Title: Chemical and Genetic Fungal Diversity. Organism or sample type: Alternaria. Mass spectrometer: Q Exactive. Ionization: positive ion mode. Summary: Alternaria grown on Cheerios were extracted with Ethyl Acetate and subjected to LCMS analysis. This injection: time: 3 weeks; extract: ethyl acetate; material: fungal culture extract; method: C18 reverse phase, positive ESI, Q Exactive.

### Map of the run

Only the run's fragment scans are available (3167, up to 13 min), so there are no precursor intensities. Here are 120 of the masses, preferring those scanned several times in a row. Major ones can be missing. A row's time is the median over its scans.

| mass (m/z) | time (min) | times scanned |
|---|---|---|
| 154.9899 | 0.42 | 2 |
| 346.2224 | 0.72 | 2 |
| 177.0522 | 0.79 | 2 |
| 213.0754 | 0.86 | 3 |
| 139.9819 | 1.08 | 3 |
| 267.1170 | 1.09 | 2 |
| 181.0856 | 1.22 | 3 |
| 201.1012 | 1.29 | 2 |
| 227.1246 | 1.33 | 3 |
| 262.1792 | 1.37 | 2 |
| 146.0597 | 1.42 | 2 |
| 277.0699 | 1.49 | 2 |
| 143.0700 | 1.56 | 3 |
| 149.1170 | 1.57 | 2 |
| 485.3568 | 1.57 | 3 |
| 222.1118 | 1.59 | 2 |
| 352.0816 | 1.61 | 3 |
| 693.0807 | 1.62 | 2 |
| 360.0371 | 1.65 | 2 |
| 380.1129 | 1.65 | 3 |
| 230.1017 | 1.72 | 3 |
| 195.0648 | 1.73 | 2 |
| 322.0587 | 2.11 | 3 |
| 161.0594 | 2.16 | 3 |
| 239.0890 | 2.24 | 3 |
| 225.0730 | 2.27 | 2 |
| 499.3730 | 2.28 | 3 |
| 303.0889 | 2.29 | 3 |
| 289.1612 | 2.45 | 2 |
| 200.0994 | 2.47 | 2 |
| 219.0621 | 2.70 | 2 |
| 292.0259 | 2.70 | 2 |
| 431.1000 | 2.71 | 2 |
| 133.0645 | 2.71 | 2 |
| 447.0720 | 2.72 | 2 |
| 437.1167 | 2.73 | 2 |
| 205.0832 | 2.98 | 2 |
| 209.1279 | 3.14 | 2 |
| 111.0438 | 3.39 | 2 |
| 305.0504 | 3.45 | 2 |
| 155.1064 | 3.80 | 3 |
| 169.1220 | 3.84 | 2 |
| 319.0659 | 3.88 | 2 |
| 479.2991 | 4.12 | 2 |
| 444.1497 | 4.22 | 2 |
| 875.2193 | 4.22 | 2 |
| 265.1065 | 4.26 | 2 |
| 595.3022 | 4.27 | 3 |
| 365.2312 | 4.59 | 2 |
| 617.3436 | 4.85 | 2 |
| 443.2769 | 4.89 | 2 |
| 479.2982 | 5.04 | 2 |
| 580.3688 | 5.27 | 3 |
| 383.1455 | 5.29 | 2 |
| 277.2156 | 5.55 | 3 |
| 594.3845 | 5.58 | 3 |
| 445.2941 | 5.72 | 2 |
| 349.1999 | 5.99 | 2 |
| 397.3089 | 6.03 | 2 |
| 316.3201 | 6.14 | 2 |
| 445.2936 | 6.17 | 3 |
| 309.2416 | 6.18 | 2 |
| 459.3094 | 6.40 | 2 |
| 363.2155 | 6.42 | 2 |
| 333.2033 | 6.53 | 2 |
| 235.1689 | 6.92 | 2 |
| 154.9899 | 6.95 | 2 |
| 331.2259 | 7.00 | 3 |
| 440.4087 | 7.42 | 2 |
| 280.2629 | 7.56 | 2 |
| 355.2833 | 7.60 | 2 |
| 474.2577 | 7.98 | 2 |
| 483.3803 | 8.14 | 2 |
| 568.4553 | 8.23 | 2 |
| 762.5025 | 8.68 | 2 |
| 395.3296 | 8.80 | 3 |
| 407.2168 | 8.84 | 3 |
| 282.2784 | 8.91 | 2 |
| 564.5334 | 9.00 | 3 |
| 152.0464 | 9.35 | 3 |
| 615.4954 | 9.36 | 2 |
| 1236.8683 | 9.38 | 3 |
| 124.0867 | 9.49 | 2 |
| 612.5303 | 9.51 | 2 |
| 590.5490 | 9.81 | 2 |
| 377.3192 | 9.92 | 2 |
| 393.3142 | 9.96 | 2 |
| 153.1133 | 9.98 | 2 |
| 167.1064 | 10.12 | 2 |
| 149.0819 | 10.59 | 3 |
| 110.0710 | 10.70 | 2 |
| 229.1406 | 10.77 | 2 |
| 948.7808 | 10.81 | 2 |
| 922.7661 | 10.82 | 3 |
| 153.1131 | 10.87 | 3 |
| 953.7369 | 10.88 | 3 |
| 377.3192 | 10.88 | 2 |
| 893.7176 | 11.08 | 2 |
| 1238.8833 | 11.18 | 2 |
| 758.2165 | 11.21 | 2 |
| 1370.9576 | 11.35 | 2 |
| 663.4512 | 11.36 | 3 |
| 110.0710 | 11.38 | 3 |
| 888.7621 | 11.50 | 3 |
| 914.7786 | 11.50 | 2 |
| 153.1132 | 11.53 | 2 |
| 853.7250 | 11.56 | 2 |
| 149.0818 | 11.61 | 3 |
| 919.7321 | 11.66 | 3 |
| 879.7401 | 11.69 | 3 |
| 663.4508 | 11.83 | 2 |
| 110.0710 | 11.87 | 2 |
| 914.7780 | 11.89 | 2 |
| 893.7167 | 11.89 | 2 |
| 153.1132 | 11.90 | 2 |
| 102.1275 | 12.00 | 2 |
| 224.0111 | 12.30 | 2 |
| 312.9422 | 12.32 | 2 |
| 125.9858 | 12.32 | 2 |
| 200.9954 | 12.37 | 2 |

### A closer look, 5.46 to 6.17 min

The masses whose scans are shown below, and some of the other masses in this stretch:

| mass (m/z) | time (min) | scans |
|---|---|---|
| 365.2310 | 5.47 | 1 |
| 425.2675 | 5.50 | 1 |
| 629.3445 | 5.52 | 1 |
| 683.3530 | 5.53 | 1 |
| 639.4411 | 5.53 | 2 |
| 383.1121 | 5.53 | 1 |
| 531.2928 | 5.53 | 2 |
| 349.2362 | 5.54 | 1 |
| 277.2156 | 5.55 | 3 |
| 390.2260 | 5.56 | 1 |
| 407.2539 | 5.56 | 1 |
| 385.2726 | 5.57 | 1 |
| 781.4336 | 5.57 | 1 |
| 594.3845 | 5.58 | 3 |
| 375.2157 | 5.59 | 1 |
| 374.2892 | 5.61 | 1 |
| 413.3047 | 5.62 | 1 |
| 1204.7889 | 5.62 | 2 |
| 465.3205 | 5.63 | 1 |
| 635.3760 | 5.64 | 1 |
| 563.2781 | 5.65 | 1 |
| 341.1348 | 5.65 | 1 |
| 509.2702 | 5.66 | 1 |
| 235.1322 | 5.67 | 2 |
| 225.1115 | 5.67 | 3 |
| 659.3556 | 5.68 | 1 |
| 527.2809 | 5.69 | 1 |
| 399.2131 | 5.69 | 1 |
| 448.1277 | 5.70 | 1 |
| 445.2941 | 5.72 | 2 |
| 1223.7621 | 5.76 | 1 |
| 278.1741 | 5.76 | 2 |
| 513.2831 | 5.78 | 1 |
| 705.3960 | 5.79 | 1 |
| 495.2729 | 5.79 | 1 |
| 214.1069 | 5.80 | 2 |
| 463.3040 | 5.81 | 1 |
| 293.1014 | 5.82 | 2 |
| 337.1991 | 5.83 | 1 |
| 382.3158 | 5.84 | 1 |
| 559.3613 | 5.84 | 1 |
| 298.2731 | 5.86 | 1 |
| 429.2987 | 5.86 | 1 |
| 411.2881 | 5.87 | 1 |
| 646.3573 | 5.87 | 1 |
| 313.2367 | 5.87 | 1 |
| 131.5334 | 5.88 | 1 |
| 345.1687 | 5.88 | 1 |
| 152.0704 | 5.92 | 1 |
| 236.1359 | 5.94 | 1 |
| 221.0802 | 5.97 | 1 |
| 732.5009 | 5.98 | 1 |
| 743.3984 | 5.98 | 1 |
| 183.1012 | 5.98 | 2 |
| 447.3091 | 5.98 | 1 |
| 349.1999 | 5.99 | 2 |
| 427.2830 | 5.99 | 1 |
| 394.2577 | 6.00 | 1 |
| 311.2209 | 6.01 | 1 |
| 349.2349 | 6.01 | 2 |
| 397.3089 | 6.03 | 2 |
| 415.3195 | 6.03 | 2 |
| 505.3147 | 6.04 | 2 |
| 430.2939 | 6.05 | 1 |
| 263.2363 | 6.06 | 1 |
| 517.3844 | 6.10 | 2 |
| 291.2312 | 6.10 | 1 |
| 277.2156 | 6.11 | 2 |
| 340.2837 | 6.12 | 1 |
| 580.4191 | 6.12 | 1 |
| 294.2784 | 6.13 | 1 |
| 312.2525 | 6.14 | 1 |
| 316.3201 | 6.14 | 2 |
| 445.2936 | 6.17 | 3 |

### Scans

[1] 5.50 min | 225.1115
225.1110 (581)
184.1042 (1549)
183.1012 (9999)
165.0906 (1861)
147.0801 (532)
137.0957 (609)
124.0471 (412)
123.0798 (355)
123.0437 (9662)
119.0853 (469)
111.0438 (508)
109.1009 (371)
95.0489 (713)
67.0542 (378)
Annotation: C12H17O4+; most likely C12H16O4 as [M+H]+. No structure assigned. (p = 0.97).
Fragment ions: 225.1110 = C12H17O4+ precursor | 183.1012 = C10H15O3+ loss of C2H2O | 165.0906 = C10H13O2+ loss of C2H4O2 | 147.0801 = C10H11O+ loss of C2H6O3 | 137.0957 = C9H13O+ loss of C3H4O3 | 123.0437 = C7H7O2+ | 119.0853 = C9H11+ | 111.0438 = C6H7O2+ | 95.0489 = C6H7O+

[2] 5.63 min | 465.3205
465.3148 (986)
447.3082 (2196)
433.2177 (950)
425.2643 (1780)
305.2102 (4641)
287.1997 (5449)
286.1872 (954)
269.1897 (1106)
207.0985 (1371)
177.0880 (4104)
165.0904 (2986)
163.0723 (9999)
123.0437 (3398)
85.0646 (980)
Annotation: C27H45O6+; most likely C27H44O6 as [M+H]+. No structure assigned. This scan alone may not settle the call. (p = 0.76).
Fragment ions: 465.3148 = C27H45O6+ precursor | 447.3082 = C27H43O5+ loss of H2O | 305.2102 = C19H29O3+ | 287.1997 = C19H27O2+ | 165.0904 = C10H13O2+ | 123.0437 = C7H7O2+ | 85.0646 = C5H9O+

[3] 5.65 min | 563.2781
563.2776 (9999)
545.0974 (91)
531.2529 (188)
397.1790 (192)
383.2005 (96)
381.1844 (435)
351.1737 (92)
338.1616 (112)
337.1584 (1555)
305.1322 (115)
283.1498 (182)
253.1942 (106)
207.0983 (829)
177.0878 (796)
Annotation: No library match. No confident formula. Mass differences fit CH4O to 531.2529.

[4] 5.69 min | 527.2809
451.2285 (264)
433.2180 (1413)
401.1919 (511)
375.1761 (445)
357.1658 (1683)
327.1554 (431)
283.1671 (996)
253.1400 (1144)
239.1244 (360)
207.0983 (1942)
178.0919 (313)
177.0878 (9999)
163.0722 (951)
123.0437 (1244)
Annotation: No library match. No confident formula. Low-mass fragments fit 123.0437 C7H7O2+.

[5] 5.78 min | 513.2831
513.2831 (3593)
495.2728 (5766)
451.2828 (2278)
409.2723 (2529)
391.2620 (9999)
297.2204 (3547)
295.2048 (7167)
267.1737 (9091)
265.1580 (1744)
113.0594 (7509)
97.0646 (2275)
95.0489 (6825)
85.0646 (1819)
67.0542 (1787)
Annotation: Composition C30H41O7+; not identified further. (p = 0.97).
Fragment ions: 513.2831 = C30H41O7+ precursor | 495.2728 = C30H39O6+ loss of H2O | 451.2828 = C29H39O4+ loss of CH2O3 | 409.2723 = C27H37O3+ | 391.2620 = C27H35O2+ | 297.2204 = C21H29O+ | 295.2048 = C21H27O+ | 267.1737 = C19H23O+ | 265.1580 = C19H21O+ | 113.0594 = C6H9O2+ | 97.0646 = C6H9O+ | 95.0489 = C6H7O+ | 85.0646 = C5H9O+ | 67.0542 = C5H7+

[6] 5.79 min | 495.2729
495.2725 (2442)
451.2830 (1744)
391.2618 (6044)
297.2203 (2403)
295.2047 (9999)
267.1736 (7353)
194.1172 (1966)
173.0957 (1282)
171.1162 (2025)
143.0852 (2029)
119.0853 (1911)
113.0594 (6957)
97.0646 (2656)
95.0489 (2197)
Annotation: Composition C30H39O6+; not identified further. Another ion of the same compound would help confirm this. (p = 0.92).
Fragment ions: 495.2725 = C30H39O6+ precursor | 451.2830 = C29H39O4+ loss of CO2 | 391.2618 = C27H35O2+ | 297.2203 = C21H29O+ | 295.2047 = C21H27O+ | 267.1736 = C19H23O+ | 173.0957 = C12H13O+ | 171.1162 = C13H15+ | 143.0852 = C11H11+ | 119.0853 = C9H11+ | 113.0594 = C6H9O2+ | 97.0646 = C6H9O+ | 95.0489 = C6H7O+

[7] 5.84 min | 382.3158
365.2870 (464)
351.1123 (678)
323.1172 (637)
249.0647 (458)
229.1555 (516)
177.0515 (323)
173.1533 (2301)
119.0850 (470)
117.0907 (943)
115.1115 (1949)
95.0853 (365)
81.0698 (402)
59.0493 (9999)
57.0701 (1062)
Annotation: C19H44NO6+; most likely C19H40O6 as [M+NH4]+. No structure assigned. (p = 0.94). Class: Organooxygen compounds.
Possible structures for C19H40O6 [M+NH4]+ (probability): 5,8,11,14-tetramethyl-4,7,10,13,16-pentaoxaicosan-2-ol, CCCCOCC(C)OCC(C)OCC(C)OCC(C)OCC(C)O 0.21 | CCCCOC(C)COC(C)COC(C)COC(C)COC(C)CO 0.10 | CC(C)COC(C)COC(C)COC(C)COC(C)COC(C)CO 0.06 | something else 0.63
Fragment ions: 173.1533 = C10H21O2+ | 119.0850 = C9H11+ | 117.0907 = C6H13O2+ | 115.1115 = C7H15O+ | 81.0698 = C6H9+ | 59.0493 = C3H7O+ | 57.0701 = C4H9+

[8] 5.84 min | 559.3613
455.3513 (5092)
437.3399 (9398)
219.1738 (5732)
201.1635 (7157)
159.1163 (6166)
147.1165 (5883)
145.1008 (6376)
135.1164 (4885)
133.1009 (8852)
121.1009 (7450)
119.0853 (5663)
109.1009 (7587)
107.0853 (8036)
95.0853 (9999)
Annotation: Best ion formula, uncertain: C33H51O7+. (p = 0.57).
Fragment ions: 455.3513 = C30H47O3+ | 437.3399 = C30H45O2+ | 219.1738 = C15H23O+ | 201.1635 = C15H21+ | 159.1163 = C12H15+ | 147.1165 = C11H15+ | 145.1008 = C11H13+ | 135.1164 = C10H15+ | 133.1009 = C10H13+ | 121.1009 = C9H13+ | 119.0853 = C9H11+ | 109.1009 = C8H13+ | 107.0853 = C8H11+ | 95.0853 = C7H11+

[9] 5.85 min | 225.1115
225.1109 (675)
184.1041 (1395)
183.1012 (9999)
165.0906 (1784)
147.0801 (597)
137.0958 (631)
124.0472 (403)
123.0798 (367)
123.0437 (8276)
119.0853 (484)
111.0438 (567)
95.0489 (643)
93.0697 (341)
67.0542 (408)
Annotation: C12H17O4+; most likely C12H16O4 as [M+H]+. No structure assigned. (p = 0.97).
Fragment ions: 225.1109 = C12H17O4+ precursor | 183.1012 = C10H15O3+ loss of C2H2O | 165.0906 = C10H13O2+ loss of C2H4O2 | 147.0801 = C10H11O+ loss of C2H6O3 | 137.0958 = C9H13O+ loss of C3H4O3 | 123.0437 = C7H7O2+ | 119.0853 = C9H11+ | 111.0438 = C6H7O2+ | 95.0489 = C6H7O+ | 67.0542 = C5H7+

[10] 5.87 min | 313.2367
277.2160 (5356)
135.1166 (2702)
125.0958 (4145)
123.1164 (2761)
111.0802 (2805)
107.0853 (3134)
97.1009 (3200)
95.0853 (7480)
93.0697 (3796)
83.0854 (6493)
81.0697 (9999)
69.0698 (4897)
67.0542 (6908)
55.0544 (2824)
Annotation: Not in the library, but it fragments like FA 18:2;O offset by +15.9949 = +O. So [M+H]+ of C18H32O4. The link is tentative.
Fragment ions: 277.2160 = C18H29O2+ loss of 2 H2O | 135.1166 = C10H15+ | 125.0958 = C8H13O+ | 123.1164 = C9H15+ | 111.0802 = C7H11O+ | 107.0853 = C8H11+ | 97.1009 = C7H13+ | 95.0853 = C7H11+ | 93.0697 = C7H9+ | 83.0854 = C6H11+ | 81.0697 = C6H9+ | 69.0698 = C5H9+ | 67.0542 = C5H7+ | 55.0544 = C4H7+

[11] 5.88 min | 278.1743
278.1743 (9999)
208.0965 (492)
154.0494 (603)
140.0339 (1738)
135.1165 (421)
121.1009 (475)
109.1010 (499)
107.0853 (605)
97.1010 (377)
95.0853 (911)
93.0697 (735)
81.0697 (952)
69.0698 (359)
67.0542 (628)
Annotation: C16H24NO3+; most likely C16H23NO3 as [M+H]+. No structure assigned. (p = 0.98).
Possible structures for C16H23NO3 [M+H]+ (probability): Cordypyridone B, C=CC1(C)CC(C)CC(C)C1c1c(O)ccn(O)c1=O 0.18 | CC1CC(C)C2c3c(ccn(O)c3=O)OC(C)C2(C)C1 0.08 | Asperpyridone A, COn1ccc2c(c1=O)C1C(C)CC(C)CC1C(C)O2 0.04 | Hypocrellutin A, CC1CC(C)C2c3c(ccn(O)c3=O)OC(C)(C1)C2C 0.04 | Methyl pyridoxatin, C=CC1CC(C)CC(C)C1c1c(O)ccn(OC)c1=O 0.03 | something else 0.63
Fragment ions: 278.1743 = C16H24NO3+ precursor | 208.0965 = C11H14NO3+ loss of C5H10 | 154.0494 = C7H8NO3+ | 140.0339 = C6H6NO3+ | 135.1165 = C10H15+ | 121.1009 = C9H13+ | 109.1010 = C8H13+ | 107.0853 = C8H11+ | 97.1010 = C7H13+ | 95.0853 = C7H11+ | 93.0697 = C7H9+ | 81.0697 = C6H9+ | 69.0698 = C5H9+ | 67.0542 = C5H7+

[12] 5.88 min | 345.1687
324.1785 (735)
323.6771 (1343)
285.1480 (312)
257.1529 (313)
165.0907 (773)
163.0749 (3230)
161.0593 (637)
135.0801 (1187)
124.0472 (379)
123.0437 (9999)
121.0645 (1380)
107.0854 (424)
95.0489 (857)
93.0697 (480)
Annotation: Composition C20H25O5+; not identified further. (p = 0.99).
Fragment ions: 165.0907 = C10H13O2+ | 163.0749 = C10H11O2+ | 161.0593 = C10H9O2+ | 135.0801 = C9H11O+ | 123.0437 = C7H7O2+ | 121.0645 = C8H9O+ | 107.0854 = C8H11+ | 95.0489 = C6H7O+ | 93.0697 = C7H9+

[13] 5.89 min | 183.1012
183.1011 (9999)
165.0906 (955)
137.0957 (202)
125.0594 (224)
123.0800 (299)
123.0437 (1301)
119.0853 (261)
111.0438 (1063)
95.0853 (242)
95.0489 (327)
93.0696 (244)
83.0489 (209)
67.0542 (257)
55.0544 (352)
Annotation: Composition C10H15O3+; not identified further. (p = 1.00).
Fragment ions: 183.1011 = C10H15O3+ precursor | 165.0906 = C10H13O2+ loss of H2O | 137.0957 = C9H13O+ loss of CH2O2 | 125.0594 = C7H9O2+ loss of C3H6O | 123.0800 = C8H11O+ loss of C2H4O2 | 123.0437 = C7H7O2+ loss of C3H8O | 119.0853 = C9H11+ loss of CH2O2 + H2O | 111.0438 = C6H7O2+ loss of C4H8O | 95.0853 = C7H11+ loss of C3H4O3 | 95.0489 = C6H7O+ loss of C4H8O2 | 93.0696 = C7H9+ loss of C3H6O3 | 83.0489 = C5H7O+ | 67.0542 = C5H7+ | 55.0544 = C4H7+

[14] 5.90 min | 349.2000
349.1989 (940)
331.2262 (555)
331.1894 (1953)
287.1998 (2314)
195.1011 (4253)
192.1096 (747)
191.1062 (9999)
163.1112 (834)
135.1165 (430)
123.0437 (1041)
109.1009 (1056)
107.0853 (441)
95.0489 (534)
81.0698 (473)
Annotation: Composition C20H29O5+; not identified further. (p = 1.00).
Fragment ions: 349.1989 = C20H29O5+ precursor | 331.1894 = C20H27O4+ loss of H2O | 287.1998 = C19H27O2+ loss of CH2O3 | 195.1011 = C11H15O3+ | 191.1062 = C12H15O2+ | 163.1112 = C11H15O+ | 135.1165 = C10H15+ | 123.0437 = C7H7O2+ | 109.1009 = C8H13+ | 107.0853 = C8H11+ | 95.0489 = C6H7O+ | 81.0698 = C6H9+

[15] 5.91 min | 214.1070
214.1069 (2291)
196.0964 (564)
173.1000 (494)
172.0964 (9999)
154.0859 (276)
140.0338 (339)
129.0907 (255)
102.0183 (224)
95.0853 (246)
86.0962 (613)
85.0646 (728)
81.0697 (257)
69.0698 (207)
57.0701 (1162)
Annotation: Composition C10H16NO4+; not identified further. (p = 1.00).
Fragment ions: 214.1069 = C10H16NO4+ precursor | 196.0964 = C10H14NO3+ loss of H2O | 172.0964 = C8H14NO3+ loss of C2H2O | 86.0962 = C5H12N+ | 85.0646 = C5H9O+ | 57.0701 = C4H9+

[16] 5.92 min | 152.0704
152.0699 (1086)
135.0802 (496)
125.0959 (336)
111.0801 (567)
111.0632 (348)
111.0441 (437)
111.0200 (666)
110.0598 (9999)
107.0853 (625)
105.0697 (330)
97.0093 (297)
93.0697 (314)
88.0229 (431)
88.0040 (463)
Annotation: C8H10NO2+; most likely C8H9NO2 as [M+H]+. No structure assigned. (p = 0.96).
Possible structures for C8H9NO2 [M+H]+ (probability): Acetaminophen, CC(=O)Nc1ccc(O)cc1 0.35 | 3-Acetamidophenol, CC(=O)Nc1cccc(O)c1 0.07 | something else 0.58
Fragment ions: 152.0699 = C8H10NO2+ precursor | 111.0441 = C6H7O2+ loss of C2H3N | 110.0598 = C6H8NO+ loss of C2H2O

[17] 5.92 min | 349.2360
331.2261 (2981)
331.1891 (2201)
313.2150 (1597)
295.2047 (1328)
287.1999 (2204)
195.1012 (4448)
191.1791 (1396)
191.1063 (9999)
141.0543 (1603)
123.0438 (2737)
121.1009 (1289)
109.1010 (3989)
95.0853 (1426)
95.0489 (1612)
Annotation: Composition C21H33O4+; not identified further. (p = 1.00). Class: Prenol lipids.
Fragment ions: 331.2261 = C21H31O3+ loss of H2O | 313.2150 = C21H29O2+ loss of 2 H2O | 295.2047 = C21H27O+ loss of 3 H2O | 287.1999 = C19H27O2+ loss of C2H6O2 | 195.1012 = C11H15O3+ | 191.1791 = C14H23+ | 191.1063 = C12H15O2+ | 141.0543 = C7H9O3+ | 123.0438 = C7H7O2+ | 121.1009 = C9H13+ | 109.1010 = C8H13+ | 95.0853 = C7H11+ | 95.0489 = C6H7O+

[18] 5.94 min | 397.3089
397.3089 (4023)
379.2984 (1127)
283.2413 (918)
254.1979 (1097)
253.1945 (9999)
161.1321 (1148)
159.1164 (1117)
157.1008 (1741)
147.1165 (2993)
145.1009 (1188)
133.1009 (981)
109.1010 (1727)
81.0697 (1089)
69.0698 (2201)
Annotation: Composition C27H41O2+; not identified further. (p = 1.00).
Fragment ions: 397.3089 = C27H41O2+ precursor | 379.2984 = C27H39O+ loss of H2O | 283.2413 = C21H31+ | 253.1945 = C19H25+ | 161.1321 = C12H17+ | 159.1164 = C12H15+ | 157.1008 = C12H13+ | 147.1165 = C11H15+ | 145.1009 = C11H13+ | 133.1009 = C10H13+ | 109.1010 = C8H13+ | 81.0697 = C6H9+ | 69.0698 = C5H9+

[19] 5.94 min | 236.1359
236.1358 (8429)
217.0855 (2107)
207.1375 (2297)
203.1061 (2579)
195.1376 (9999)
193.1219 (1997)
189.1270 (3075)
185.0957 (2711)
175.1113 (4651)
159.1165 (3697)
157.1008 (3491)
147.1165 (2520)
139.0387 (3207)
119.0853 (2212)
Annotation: Best ion formula, uncertain: C14H19O3+. The selected precursor is its M+1 isotope peak. (p = 0.82)

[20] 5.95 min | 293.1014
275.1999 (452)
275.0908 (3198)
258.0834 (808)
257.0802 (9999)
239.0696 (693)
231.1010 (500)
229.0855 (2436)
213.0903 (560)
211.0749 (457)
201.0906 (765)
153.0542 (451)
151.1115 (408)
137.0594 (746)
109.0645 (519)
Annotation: Tentative: Altenuene (C15H16O6, [M+H]+), C12(C)CC(O)C(O)C=C1c1cc(OC)cc(O)c1C(=O)O2, or a close isomer. Compound class: Organoheterocyclic compounds / Benzopyrans.
Fragment ions: 275.0908 = C15H15O5+ loss of H2O | 257.0802 = C15H13O4+ loss of 2 H2O | 239.0696 = C15H11O3+ loss of 3 H2O | 231.1010 = C14H15O3+ loss of CH2O3 | 229.0855 = C14H13O3+ loss of CH2O2 + H2O | 213.0903 = C14H13O2+ loss of CH4O4 | 211.0749 = C14H11O2+ | 201.0906 = C13H13O2+ loss of C2H4O4

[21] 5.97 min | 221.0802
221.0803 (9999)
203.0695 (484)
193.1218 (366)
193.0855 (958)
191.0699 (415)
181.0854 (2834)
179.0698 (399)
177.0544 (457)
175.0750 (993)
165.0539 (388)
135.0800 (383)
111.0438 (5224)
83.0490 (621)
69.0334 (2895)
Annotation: Composition C12H13O4+; not identified further. May be an in-source fragment. (p = 0.99).
Fragment ions: 221.0803 = C12H13O4+ precursor | 203.0695 = C12H11O3+ loss of H2O | 193.0855 = C11H13O3+ loss of CO | 191.0699 = C11H11O3+ loss of CH2O | 179.0698 = C10H11O3+ loss of C2H2O | 177.0544 = C10H9O3+ loss of C2H4O | 175.0750 = C11H11O2+ loss of CH2O2 | 165.0539 = C9H9O3+ loss of C3H4O | 135.0800 = C9H11O+ loss of C3H2O3 | 111.0438 = C6H7O2+ | 83.0490 = C5H7O+ | 69.0334 = C4H5O+

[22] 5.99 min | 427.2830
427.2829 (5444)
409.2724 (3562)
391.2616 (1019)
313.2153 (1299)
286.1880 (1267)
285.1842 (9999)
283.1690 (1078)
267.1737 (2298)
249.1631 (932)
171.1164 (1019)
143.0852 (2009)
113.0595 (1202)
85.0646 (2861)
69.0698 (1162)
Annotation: Composition C27H39O4+; not identified further. (p = 1.00).
Fragment ions: 427.2829 = C27H39O4+ precursor | 409.2724 = C27H37O3+ loss of H2O | 391.2616 = C27H35O2+ loss of 2 H2O | 313.2153 = C21H29O2+ | 285.1842 = C19H25O2+ | 283.1690 = C19H23O2+ | 267.1737 = C19H23O+ | 249.1631 = C19H21+ | 171.1164 = C13H15+ | 143.0852 = C11H11+ | 113.0595 = C6H9O2+ | 85.0646 = C5H9O+ | 69.0698 = C5H9+

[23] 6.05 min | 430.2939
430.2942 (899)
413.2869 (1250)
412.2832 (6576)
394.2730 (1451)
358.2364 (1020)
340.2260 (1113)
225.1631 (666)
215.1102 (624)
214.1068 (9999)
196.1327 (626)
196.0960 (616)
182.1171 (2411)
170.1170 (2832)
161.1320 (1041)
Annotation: C26H39NO4, [M+H]+, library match (level 2). SMILES CCC(C)c1c(O)c(C(=O)C2C3C(C)CC(C)CC3C=CC2C2(C)OC2C)c(O)n1C.
Fragment ions: 430.2942 = C26H40NO4+ precursor | 412.2832 = C26H38NO3+ loss of H2O | 394.2730 = C26H36NO2+ loss of 2 H2O | 358.2364 = C22H32NO3+ (*C1C=CC2CC(C)CC(C)C2C1C(=O)c1c(O)c(C(C)CC)n(C)c1O) | 340.2260 = C22H30NO2+ loss of C4H10O2 | 225.1631 = C17H21+ | 214.1068 = C10H16NO4+ | 196.1327 = C11H18NO2+ | 196.0960 = C10H14NO3+ (*C(=O)c1c(O)c(C(C)CC)n(C)c1O) | 182.1171 = C10H16NO2+ | 170.1170 = C9H16NO2+ (*c1c(O)c(C(C)CC)n(C)c1O) | 161.1320 = C12H17+

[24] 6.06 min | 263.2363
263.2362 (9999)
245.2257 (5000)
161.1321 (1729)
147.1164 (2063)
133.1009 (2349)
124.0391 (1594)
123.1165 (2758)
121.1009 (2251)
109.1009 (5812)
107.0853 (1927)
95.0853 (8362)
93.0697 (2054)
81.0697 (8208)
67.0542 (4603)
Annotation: Composition C18H31O+; not identified further. (p = 1.00). Class: Fatty Acyls.
Fragment ions: 263.2362 = C18H31O+ precursor | 245.2257 = C18H29+ loss of H2O | 161.1321 = C12H17+ | 147.1164 = C11H15+ | 133.1009 = C10H13+ | 123.1165 = C9H15+ | 121.1009 = C9H13+ | 109.1009 = C8H13+ | 107.0853 = C8H11+ | 95.0853 = C7H11+ | 93.0697 = C7H9+ | 81.0697 = C6H9+ | 67.0542 = C5H7+

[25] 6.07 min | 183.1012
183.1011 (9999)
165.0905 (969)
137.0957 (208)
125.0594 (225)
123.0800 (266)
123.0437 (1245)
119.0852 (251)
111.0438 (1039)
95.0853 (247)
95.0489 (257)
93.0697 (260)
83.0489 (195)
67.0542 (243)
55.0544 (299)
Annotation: Composition C10H15O3+; not identified further. (p = 1.00).
Fragment ions: 183.1011 = C10H15O3+ precursor | 165.0905 = C10H13O2+ loss of H2O | 137.0957 = C9H13O+ loss of CH2O2 | 125.0594 = C7H9O2+ loss of C3H6O | 123.0800 = C8H11O+ loss of C2H4O2 | 123.0437 = C7H7O2+ loss of C3H8O | 119.0852 = C9H11+ loss of CH2O2 + H2O | 111.0438 = C6H7O2+ loss of C4H8O | 95.0853 = C7H11+ loss of C3H4O3 | 95.0489 = C6H7O+ loss of C4H8O2 | 93.0697 = C7H9+ loss of C3H6O3 | 83.0489 = C5H7O+ | 67.0542 = C5H7+ | 55.0544 = C4H7+

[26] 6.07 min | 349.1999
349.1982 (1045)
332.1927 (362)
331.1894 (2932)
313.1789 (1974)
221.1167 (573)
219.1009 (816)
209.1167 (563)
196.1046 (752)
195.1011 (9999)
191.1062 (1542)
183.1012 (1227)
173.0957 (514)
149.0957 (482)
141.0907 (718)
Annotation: Composition C20H29O5+; not identified further. (p = 1.00).
Fragment ions: 349.1982 = C20H29O5+ precursor | 331.1894 = C20H27O4+ loss of H2O | 313.1789 = C20H25O3+ loss of 2 H2O | 221.1167 = C13H17O3+ | 219.1009 = C13H15O3+ | 209.1167 = C12H17O3+ | 195.1011 = C11H15O3+ | 191.1062 = C12H15O2+ | 183.1012 = C10H15O3+ | 173.0957 = C12H13O+ | 149.0957 = C10H13O+ | 141.0907 = C8H13O2+

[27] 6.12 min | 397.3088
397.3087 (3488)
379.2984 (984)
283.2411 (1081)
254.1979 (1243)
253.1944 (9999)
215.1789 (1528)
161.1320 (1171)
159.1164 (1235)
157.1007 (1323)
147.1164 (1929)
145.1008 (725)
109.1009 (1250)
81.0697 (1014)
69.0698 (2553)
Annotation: Composition C27H41O2+; not identified further. (p = 1.00).
Fragment ions: 397.3087 = C27H41O2+ precursor | 379.2984 = C27H39O+ loss of H2O | 283.2411 = C21H31+ | 253.1944 = C19H25+ | 215.1789 = C16H23+ | 161.1320 = C12H17+ | 159.1164 = C12H15+ | 157.1007 = C12H13+ | 147.1164 = C11H15+ | 145.1008 = C11H13+ | 109.1009 = C8H13+ | 81.0697 = C6H9+ | 69.0698 = C5H9+

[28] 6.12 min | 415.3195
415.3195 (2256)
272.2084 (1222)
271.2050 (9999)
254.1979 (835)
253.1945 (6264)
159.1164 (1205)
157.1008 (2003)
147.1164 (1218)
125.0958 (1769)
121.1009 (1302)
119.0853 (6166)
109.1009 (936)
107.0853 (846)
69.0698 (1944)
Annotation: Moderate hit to diosgenin, CC1CCC2(OC1)OC1CC3C4CC=C5CC(O)CCC5(C)C4CCC3(C)C1C2C; C27H42O3 as [M+H]+. The formula is firmer than the structure. Belongs to Lipids and lipid-like molecules / Prenol lipids.
Fragment ions: 415.3195 = C27H43O3+ precursor | 271.2050 = C19H27O+ | 253.1945 = C19H25+ | 159.1164 = C12H15+ | 157.1008 = C12H13+ | 147.1164 = C11H15+ | 121.1009 = C9H13+ | 119.0853 = C9H11+ | 109.1009 = C8H13+ | 107.0853 = C8H11+

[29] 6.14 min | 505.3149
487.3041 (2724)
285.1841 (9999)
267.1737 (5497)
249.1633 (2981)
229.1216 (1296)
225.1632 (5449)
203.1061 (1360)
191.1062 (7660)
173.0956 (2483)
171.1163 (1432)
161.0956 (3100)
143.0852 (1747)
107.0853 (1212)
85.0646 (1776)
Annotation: Composition C29H45O7+; not identified further. (p = 0.99).
Fragment ions: 487.3041 = C29H43O6+ loss of H2O | 285.1841 = C19H25O2+ | 267.1737 = C19H23O+ | 249.1633 = C19H21+ | 229.1216 = C15H17O2+ | 225.1632 = C17H21+ | 203.1061 = C13H15O2+ | 191.1062 = C12H15O2+ | 173.0956 = C12H13O+ | 171.1163 = C13H15+ | 161.0956 = C11H13O+ | 143.0852 = C11H11+ | 107.0853 = C8H11+ | 85.0646 = C5H9O+

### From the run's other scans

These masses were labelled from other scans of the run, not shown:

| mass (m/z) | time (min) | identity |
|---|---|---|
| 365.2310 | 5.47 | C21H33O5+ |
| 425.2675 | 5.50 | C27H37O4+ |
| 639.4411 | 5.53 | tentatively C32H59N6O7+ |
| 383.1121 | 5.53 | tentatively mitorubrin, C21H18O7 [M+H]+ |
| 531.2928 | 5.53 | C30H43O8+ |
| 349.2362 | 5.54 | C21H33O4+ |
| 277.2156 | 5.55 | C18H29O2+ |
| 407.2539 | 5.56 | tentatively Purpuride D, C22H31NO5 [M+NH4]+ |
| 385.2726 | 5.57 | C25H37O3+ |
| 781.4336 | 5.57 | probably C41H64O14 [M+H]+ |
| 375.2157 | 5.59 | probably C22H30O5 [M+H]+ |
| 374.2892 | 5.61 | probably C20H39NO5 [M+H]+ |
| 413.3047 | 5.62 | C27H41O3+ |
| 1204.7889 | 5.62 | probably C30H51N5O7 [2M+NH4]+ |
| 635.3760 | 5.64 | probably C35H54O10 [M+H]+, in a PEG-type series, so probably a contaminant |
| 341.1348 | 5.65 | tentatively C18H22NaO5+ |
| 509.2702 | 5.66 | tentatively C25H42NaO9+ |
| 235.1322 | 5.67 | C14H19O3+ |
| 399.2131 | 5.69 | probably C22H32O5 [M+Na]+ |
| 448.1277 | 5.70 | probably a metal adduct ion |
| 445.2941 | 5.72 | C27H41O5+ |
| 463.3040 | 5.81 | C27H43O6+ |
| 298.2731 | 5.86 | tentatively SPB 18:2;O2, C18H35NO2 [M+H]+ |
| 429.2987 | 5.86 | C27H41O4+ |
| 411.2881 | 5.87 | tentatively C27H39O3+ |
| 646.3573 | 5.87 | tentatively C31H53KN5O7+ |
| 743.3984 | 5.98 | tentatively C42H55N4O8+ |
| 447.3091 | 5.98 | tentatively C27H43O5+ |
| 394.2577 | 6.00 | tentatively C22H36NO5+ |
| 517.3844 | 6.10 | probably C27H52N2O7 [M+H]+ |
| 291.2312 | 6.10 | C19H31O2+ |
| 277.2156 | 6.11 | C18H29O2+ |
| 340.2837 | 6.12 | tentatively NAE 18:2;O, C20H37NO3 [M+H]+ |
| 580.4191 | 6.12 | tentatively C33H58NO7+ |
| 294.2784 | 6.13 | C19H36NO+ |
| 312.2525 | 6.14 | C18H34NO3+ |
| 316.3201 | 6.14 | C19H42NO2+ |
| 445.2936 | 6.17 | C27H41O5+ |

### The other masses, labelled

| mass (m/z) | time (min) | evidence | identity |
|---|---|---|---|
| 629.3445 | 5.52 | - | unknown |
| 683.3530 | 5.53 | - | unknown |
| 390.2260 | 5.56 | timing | probably [M+H]+ of the molecule that gives 407.2539 (tentatively Purpuride D) |
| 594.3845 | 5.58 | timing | probably [M+H]+ of the molecule that gives 1204.7889 (C30H51N5O7) |
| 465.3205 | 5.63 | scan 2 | probably C27H44O6 [M+H]+ |
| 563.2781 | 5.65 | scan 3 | unknown |
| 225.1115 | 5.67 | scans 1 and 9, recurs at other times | probably C12H16O4 [M+H]+ (perhaps background, or a peak's tail) |
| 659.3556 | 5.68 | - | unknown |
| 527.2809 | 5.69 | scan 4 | unknown |
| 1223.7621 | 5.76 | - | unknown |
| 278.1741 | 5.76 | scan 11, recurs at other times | probably C16H23NO3 [M+H]+ (perhaps background, or a peak's tail) |
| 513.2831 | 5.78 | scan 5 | C30H41O7+ |
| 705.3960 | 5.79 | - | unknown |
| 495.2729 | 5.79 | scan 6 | probably C30H39O6+ |
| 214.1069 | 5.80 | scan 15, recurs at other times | C10H16NO4+ (perhaps background, or a peak's tail) |
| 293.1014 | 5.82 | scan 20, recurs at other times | tentatively Altenuene or an isomer, C15H16O6 [M+H]+ (perhaps background, or a peak's tail) |
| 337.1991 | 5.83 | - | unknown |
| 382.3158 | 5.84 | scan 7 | probably C19H40O6 [M+NH4]+ |
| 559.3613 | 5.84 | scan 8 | tentatively C33H51O7+ |
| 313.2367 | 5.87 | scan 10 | probably C18H32O4 [M+H]+ |
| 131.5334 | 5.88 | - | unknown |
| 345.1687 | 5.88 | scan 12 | C20H25O5+ |
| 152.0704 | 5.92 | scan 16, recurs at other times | probably C8H9NO2 [M+H]+ (perhaps background, or a peak's tail) |
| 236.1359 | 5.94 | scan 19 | perhaps an isotope peak of C14H19O3+ |
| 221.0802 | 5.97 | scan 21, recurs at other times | C12H13O4+ (perhaps background, or a peak's tail) |
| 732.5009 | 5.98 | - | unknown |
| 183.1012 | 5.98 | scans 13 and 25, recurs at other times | C10H15O3+ (perhaps background, or a peak's tail) |
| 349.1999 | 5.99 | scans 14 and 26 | C20H29O5+ |
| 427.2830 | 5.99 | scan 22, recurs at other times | C27H39O4+ (perhaps background, or a peak's tail) |
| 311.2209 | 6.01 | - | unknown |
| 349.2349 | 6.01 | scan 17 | C21H33O4+ |
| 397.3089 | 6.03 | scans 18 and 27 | C27H41O2+ |
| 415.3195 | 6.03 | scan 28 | tentatively diosgenin or an isomer, C27H42O3 [M+H]+ |
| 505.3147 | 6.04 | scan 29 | C29H45O7+ |
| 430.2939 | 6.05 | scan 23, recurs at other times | putatively CCC(C)c1c(O)c(C(=O)C2C3C(C)CC(C)CC3C=CC2C2(C)OC2C)c(O)n1C, C26H39NO4 [M+H]+ (perhaps background, or a peak's tail) |
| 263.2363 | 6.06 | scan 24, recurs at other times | C18H31O+ (perhaps background, or a peak's tail) |

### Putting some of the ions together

- At 5.56 min, 2 masses probably come from one molecule, tentatively Purpuride D (C22H31NO5): 407.2539 [M+NH4]+ and 390.2260 [M+H]+.
- At 5.62 min, 2 masses probably come from one molecule, C30H51N5O7: 1204.7889 [2M+NH4]+ and 594.3845 [M+H]+.